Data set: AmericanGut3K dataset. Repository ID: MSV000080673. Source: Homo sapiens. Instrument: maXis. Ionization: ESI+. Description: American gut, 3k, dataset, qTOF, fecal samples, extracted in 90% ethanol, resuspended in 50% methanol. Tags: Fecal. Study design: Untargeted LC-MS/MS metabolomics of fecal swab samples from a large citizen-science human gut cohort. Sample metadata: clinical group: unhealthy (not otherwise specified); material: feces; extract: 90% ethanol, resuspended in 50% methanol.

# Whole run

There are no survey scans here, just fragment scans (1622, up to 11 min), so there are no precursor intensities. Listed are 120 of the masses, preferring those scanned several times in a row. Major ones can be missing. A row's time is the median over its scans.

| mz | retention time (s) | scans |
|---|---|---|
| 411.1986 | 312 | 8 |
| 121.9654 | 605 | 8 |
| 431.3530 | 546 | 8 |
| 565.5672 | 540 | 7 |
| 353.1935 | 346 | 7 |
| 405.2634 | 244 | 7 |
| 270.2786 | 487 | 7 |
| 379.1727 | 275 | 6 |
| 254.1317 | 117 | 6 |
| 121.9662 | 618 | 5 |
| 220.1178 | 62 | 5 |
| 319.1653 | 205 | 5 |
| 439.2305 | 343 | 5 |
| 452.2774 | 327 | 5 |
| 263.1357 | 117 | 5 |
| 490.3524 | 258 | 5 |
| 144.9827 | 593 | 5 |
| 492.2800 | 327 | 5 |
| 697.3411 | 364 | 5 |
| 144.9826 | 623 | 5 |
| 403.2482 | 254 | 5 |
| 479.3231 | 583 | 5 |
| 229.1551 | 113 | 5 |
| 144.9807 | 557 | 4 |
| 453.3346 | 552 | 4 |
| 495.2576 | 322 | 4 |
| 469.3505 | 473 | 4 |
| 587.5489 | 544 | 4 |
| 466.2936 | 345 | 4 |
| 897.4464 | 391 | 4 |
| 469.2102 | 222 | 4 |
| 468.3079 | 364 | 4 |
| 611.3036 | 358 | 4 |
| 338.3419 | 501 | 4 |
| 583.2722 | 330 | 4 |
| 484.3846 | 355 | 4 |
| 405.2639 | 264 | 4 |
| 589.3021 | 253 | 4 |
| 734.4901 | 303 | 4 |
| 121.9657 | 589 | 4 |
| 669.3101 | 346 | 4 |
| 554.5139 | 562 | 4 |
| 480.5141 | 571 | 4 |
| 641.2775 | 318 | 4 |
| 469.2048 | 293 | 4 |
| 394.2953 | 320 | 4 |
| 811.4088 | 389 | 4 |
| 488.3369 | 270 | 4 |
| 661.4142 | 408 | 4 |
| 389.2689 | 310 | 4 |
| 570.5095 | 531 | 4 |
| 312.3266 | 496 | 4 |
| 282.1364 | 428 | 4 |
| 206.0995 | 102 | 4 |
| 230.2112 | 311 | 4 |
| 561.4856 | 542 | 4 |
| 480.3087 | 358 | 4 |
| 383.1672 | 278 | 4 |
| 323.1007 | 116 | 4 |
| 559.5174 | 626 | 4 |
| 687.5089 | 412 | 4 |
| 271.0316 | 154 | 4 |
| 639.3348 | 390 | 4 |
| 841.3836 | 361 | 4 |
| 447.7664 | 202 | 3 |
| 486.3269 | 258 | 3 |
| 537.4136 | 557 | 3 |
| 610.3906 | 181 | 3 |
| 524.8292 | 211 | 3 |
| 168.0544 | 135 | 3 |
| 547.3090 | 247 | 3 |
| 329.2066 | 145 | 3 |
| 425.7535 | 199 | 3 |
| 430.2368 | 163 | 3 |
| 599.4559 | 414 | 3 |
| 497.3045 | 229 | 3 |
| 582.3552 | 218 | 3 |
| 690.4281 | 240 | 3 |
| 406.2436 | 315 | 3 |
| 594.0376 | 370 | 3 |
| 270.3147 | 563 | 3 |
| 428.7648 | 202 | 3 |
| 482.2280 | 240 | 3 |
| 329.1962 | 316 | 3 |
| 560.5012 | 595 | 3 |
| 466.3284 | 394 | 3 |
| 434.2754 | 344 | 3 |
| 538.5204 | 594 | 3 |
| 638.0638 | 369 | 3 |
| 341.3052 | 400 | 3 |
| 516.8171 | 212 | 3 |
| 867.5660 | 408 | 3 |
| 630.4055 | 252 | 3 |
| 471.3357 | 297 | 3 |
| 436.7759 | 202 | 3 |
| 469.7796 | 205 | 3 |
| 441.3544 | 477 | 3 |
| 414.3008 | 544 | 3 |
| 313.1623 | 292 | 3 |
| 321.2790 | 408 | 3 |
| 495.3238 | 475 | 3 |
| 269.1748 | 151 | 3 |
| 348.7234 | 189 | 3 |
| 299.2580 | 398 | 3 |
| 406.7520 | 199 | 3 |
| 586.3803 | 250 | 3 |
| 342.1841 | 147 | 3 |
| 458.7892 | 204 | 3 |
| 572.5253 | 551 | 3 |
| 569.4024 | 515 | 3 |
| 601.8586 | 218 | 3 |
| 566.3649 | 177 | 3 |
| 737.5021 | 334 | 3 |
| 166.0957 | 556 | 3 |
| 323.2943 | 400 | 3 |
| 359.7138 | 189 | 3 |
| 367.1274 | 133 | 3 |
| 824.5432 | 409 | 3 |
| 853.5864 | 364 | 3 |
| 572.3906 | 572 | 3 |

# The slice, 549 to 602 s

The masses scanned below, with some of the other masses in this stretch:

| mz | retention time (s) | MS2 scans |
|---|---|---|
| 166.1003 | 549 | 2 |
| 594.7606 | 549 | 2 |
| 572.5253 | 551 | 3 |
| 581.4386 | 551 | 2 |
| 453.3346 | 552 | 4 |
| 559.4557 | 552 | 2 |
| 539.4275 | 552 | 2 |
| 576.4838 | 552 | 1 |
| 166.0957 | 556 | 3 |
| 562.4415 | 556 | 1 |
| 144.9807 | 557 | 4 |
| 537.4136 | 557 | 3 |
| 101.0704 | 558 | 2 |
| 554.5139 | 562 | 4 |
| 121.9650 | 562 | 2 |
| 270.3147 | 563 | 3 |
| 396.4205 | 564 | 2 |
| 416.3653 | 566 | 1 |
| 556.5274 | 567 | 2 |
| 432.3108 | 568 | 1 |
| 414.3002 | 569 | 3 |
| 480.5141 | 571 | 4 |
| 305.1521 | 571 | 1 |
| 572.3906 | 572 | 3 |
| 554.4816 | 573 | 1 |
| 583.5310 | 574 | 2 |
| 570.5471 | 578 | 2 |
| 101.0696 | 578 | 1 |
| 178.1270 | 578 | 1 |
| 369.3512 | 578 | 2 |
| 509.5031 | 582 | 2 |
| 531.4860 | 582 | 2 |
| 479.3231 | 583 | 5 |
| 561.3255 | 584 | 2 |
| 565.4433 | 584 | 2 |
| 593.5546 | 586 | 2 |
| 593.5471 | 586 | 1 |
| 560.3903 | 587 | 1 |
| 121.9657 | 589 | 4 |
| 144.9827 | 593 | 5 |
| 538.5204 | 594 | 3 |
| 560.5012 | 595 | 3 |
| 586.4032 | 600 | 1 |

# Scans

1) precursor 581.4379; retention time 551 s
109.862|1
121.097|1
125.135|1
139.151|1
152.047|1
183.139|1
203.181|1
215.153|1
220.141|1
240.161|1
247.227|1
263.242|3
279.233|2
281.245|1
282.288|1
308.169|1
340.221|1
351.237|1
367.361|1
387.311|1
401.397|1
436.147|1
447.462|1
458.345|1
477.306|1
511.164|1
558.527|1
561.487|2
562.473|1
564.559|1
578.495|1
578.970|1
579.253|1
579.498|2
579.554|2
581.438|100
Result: Best ion formula, uncertain: C32H62NaO7+. This scan alone may not settle the call.

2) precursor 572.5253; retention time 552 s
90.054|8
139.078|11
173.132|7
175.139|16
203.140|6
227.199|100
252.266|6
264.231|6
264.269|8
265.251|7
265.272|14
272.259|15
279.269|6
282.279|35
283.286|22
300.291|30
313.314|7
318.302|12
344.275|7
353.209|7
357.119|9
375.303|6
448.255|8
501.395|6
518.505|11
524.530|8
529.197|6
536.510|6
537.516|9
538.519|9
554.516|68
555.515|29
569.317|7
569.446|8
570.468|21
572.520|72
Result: C34H70NO5+; most likely C34H69NO5 as [M+H]+. No structure assigned. Estimated probability 0.80. Likely class: Sphingolipids.
Assigned peaks:
m/z 572.520 precursor
m/z 554.516 C34H68NO4+ (loss of H2O)
m/z 300.291 C18H38NO2+
m/z 282.279 C18H36NO+
m/z 279.269 C19H35O+
m/z 272.259 C16H34NO2+
m/z 265.251 C18H33O+
m/z 264.269 C18H34N+
m/z 264.231 C17H30NO+
m/z 227.199 C14H27O2+
m/z 173.132 C13H17+
m/z 90.054 C3H8NO2+

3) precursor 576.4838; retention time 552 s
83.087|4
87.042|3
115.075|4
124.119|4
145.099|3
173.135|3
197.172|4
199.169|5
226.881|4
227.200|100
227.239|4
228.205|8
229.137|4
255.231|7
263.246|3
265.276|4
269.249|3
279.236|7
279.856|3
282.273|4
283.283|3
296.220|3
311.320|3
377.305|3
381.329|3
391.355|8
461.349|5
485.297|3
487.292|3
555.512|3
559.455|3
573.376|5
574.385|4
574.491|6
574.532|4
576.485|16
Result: Best ion formula, uncertain: C32H66NO7+. Estimated probability 0.60.
Assigned peaks:
m/z 576.485 precursor
m/z 461.349 C25H49O7+ (loss of C7H17N)
m/z 255.231 C16H31O2+
m/z 227.200 C14H27O2+
m/z 199.169 C12H23O2+
m/z 115.075 C6H11O2+

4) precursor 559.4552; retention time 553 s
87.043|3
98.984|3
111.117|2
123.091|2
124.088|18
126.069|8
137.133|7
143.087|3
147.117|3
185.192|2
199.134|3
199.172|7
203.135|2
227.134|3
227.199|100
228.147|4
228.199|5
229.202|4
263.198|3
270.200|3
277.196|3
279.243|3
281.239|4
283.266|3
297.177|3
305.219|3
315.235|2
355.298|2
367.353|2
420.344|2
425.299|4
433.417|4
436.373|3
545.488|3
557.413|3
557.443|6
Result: Composition C32H63O7+; not identified further. This scan alone may not settle the call. Estimated probability 0.92.
Structure candidates for C32H62O7 [M+H]+, most likely first:
CCCCCCCCCCCC(=O)OCCOCCOCCOCCOC(=O)CCCCCCCCCCC, p=0.17
none of these, p=0.83
Assigned peaks:
m/z 227.199 C14H27O2+
m/z 137.133 C10H17+

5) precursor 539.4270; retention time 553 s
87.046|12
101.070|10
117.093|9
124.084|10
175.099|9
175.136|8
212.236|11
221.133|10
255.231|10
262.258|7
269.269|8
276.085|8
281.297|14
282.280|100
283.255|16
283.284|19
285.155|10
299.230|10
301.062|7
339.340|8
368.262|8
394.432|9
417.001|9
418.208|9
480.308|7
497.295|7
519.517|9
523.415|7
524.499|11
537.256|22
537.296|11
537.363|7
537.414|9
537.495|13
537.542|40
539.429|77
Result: Best ion formula, uncertain: C30H60NaO6+. Another ion of the same compound would help confirm this. Much of the strong signal is not assigned to this ion.

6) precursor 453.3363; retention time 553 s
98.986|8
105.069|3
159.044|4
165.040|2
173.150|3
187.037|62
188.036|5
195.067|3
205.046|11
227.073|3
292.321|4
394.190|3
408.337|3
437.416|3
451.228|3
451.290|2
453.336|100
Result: Composition C30H45O3+; not identified further. This scan alone may not settle the call.

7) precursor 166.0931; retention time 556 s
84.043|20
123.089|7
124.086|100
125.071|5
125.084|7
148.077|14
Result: By mass alone: 84.043 C4H6NO+.

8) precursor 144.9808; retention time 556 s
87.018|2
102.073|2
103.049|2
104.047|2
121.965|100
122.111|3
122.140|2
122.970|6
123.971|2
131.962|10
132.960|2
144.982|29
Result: Reads as inorganic or metal-containing ion. Estimated probability 0.80.

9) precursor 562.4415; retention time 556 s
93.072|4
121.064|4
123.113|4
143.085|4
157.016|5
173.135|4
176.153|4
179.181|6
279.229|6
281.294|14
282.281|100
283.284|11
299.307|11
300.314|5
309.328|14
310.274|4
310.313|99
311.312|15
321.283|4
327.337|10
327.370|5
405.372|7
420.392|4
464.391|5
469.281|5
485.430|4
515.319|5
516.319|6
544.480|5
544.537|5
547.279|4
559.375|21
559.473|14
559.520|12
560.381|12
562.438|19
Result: Best ion formula, uncertain: C32H61NNaO5+. Another ion of the same compound would help confirm this.

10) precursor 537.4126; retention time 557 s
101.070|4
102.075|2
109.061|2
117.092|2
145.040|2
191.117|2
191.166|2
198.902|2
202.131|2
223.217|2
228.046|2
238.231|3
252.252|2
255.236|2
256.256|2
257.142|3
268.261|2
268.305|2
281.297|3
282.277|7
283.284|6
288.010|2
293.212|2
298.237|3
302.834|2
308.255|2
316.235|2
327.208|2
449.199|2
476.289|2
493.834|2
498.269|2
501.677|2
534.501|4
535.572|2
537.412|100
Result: Best ion formula, uncertain: C30H58NaO6+. Another ion of the same compound would help confirm this.

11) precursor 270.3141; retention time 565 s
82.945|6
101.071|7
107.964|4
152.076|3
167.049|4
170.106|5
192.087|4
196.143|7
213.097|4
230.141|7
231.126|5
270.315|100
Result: Best ion formula, uncertain: C18H40N+. This scan alone may not settle the call.

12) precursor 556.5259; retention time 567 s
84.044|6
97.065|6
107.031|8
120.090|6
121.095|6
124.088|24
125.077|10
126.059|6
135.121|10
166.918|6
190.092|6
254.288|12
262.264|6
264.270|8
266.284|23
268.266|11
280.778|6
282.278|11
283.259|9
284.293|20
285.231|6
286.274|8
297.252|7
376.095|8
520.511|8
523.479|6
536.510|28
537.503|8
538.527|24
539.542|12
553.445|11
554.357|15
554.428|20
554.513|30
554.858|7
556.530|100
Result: Composition C34H70NO4+; not identified further. This scan alone may not settle the call.

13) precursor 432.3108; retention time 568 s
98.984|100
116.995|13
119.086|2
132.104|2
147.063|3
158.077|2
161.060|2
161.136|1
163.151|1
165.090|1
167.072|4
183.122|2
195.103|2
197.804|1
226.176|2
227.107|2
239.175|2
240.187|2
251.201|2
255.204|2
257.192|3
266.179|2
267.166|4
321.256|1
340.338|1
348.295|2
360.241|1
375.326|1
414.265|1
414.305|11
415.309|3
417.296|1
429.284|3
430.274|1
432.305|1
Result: Composition C26H42NO4+; not identified further. This scan alone may not settle the call. Much of the strong signal is not assigned to this ion.

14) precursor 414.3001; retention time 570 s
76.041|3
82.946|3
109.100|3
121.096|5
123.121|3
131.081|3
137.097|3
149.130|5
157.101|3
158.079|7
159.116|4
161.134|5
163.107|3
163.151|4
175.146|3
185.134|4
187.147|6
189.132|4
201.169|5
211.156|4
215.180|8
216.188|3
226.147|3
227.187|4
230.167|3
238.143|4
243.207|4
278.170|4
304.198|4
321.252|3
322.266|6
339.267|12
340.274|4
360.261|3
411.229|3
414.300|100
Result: Composition C26H40NO3+; not identified further.

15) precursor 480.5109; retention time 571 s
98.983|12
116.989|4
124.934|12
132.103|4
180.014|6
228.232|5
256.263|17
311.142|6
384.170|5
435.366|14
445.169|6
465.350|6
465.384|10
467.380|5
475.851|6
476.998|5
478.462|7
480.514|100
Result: Best ion formula, uncertain: C32H66NO+. This scan alone may not settle the call.

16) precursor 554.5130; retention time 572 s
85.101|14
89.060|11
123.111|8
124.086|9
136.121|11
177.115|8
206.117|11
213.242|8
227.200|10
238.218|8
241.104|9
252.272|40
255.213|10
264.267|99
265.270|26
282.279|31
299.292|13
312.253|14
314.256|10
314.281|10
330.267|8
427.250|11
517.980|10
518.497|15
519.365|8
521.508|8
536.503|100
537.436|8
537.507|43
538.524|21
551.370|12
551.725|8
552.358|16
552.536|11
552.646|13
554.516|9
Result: Probably Cer 34:1;O3, C34H67NO4, as [M+H]+. Estimated probability 0.75.
Assigned peaks:
m/z 554.516 precursor
m/z 536.503 C34H66NO3+ (loss of H2O)
m/z 312.253 C18H34NO3+
m/z 299.292 C19H39O2+
m/z 282.279 C18H36NO+
m/z 264.267 C18H34N+
m/z 227.200 C14H27O2+
m/z 85.101 C6H13+

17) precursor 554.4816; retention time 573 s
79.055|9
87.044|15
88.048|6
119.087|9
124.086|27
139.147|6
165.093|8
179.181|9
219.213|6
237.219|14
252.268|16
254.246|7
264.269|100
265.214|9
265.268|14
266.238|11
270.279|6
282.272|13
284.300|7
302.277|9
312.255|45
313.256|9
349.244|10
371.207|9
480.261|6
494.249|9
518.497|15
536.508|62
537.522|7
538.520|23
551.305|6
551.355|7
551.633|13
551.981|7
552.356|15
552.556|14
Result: Best ion formula, uncertain: C33H64NO5+. This scan alone may not settle the call. Much of the strong signal is not assigned to this ion.

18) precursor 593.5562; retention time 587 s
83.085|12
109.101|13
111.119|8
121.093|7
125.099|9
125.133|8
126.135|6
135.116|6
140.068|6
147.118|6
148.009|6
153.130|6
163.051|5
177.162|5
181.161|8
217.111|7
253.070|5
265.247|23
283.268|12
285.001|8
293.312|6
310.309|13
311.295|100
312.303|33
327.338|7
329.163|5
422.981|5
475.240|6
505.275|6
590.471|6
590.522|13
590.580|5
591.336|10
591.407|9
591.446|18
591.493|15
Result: By mass alone: 109.101 C8H13+, 83.085 C6H11+.

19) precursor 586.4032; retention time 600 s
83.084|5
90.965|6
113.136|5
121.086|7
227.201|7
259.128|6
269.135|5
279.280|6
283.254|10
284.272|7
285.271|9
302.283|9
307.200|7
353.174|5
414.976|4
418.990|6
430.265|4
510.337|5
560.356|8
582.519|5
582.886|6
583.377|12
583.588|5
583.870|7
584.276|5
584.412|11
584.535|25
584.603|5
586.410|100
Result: By mass alone: 121.086 C5H13O3+, 83.084 C6H11+.

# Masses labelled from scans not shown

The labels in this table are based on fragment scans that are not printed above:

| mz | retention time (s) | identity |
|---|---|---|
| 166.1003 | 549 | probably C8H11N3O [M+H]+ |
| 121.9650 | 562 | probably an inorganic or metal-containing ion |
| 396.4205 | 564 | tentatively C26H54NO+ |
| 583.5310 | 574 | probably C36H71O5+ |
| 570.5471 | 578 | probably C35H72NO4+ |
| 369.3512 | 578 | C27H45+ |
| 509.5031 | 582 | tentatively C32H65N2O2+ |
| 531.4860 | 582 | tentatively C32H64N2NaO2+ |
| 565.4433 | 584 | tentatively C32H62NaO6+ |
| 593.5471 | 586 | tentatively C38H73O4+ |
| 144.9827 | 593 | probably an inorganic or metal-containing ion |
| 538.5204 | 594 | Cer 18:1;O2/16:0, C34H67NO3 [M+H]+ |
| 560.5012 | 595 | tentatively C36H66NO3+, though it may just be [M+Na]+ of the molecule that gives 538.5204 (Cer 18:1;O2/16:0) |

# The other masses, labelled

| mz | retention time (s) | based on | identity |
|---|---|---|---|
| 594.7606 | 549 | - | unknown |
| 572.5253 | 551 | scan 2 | probably C34H69NO5 [M+H]+ |
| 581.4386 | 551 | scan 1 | tentatively C32H62NaO7+ |
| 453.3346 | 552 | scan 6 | probably C30H45O3+ |
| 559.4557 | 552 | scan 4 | probably C32H63O7+ |
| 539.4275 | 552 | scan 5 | tentatively C30H60NaO6+ (the spectrum may be mixed) |
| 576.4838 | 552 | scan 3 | tentatively C32H66NO7+ |
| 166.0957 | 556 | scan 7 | unknown |
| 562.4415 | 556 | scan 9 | tentatively C32H61NNaO5+ |
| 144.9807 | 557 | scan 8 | probably an inorganic or metal-containing ion |
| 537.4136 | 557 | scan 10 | tentatively C30H58NaO6+ |
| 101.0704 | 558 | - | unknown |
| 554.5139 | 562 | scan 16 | likely Cer 34:1;O3, C34H67NO4 [M+H]+ |
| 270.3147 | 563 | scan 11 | tentatively C18H40N+ |
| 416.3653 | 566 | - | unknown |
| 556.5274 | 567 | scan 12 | probably C34H70NO4+ |
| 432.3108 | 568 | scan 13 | probably C26H42NO4+ (the spectrum may be mixed) |
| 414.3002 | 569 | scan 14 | probably C26H40NO3+ |
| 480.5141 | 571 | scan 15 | tentatively C32H66NO+ |
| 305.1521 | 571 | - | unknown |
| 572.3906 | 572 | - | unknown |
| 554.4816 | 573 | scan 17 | tentatively C33H64NO5+ (the spectrum may be mixed) |
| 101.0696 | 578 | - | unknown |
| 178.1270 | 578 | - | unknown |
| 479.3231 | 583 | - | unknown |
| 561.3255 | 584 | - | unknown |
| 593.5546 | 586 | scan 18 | unknown |
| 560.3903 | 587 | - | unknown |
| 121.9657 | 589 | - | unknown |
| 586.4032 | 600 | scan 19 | unknown |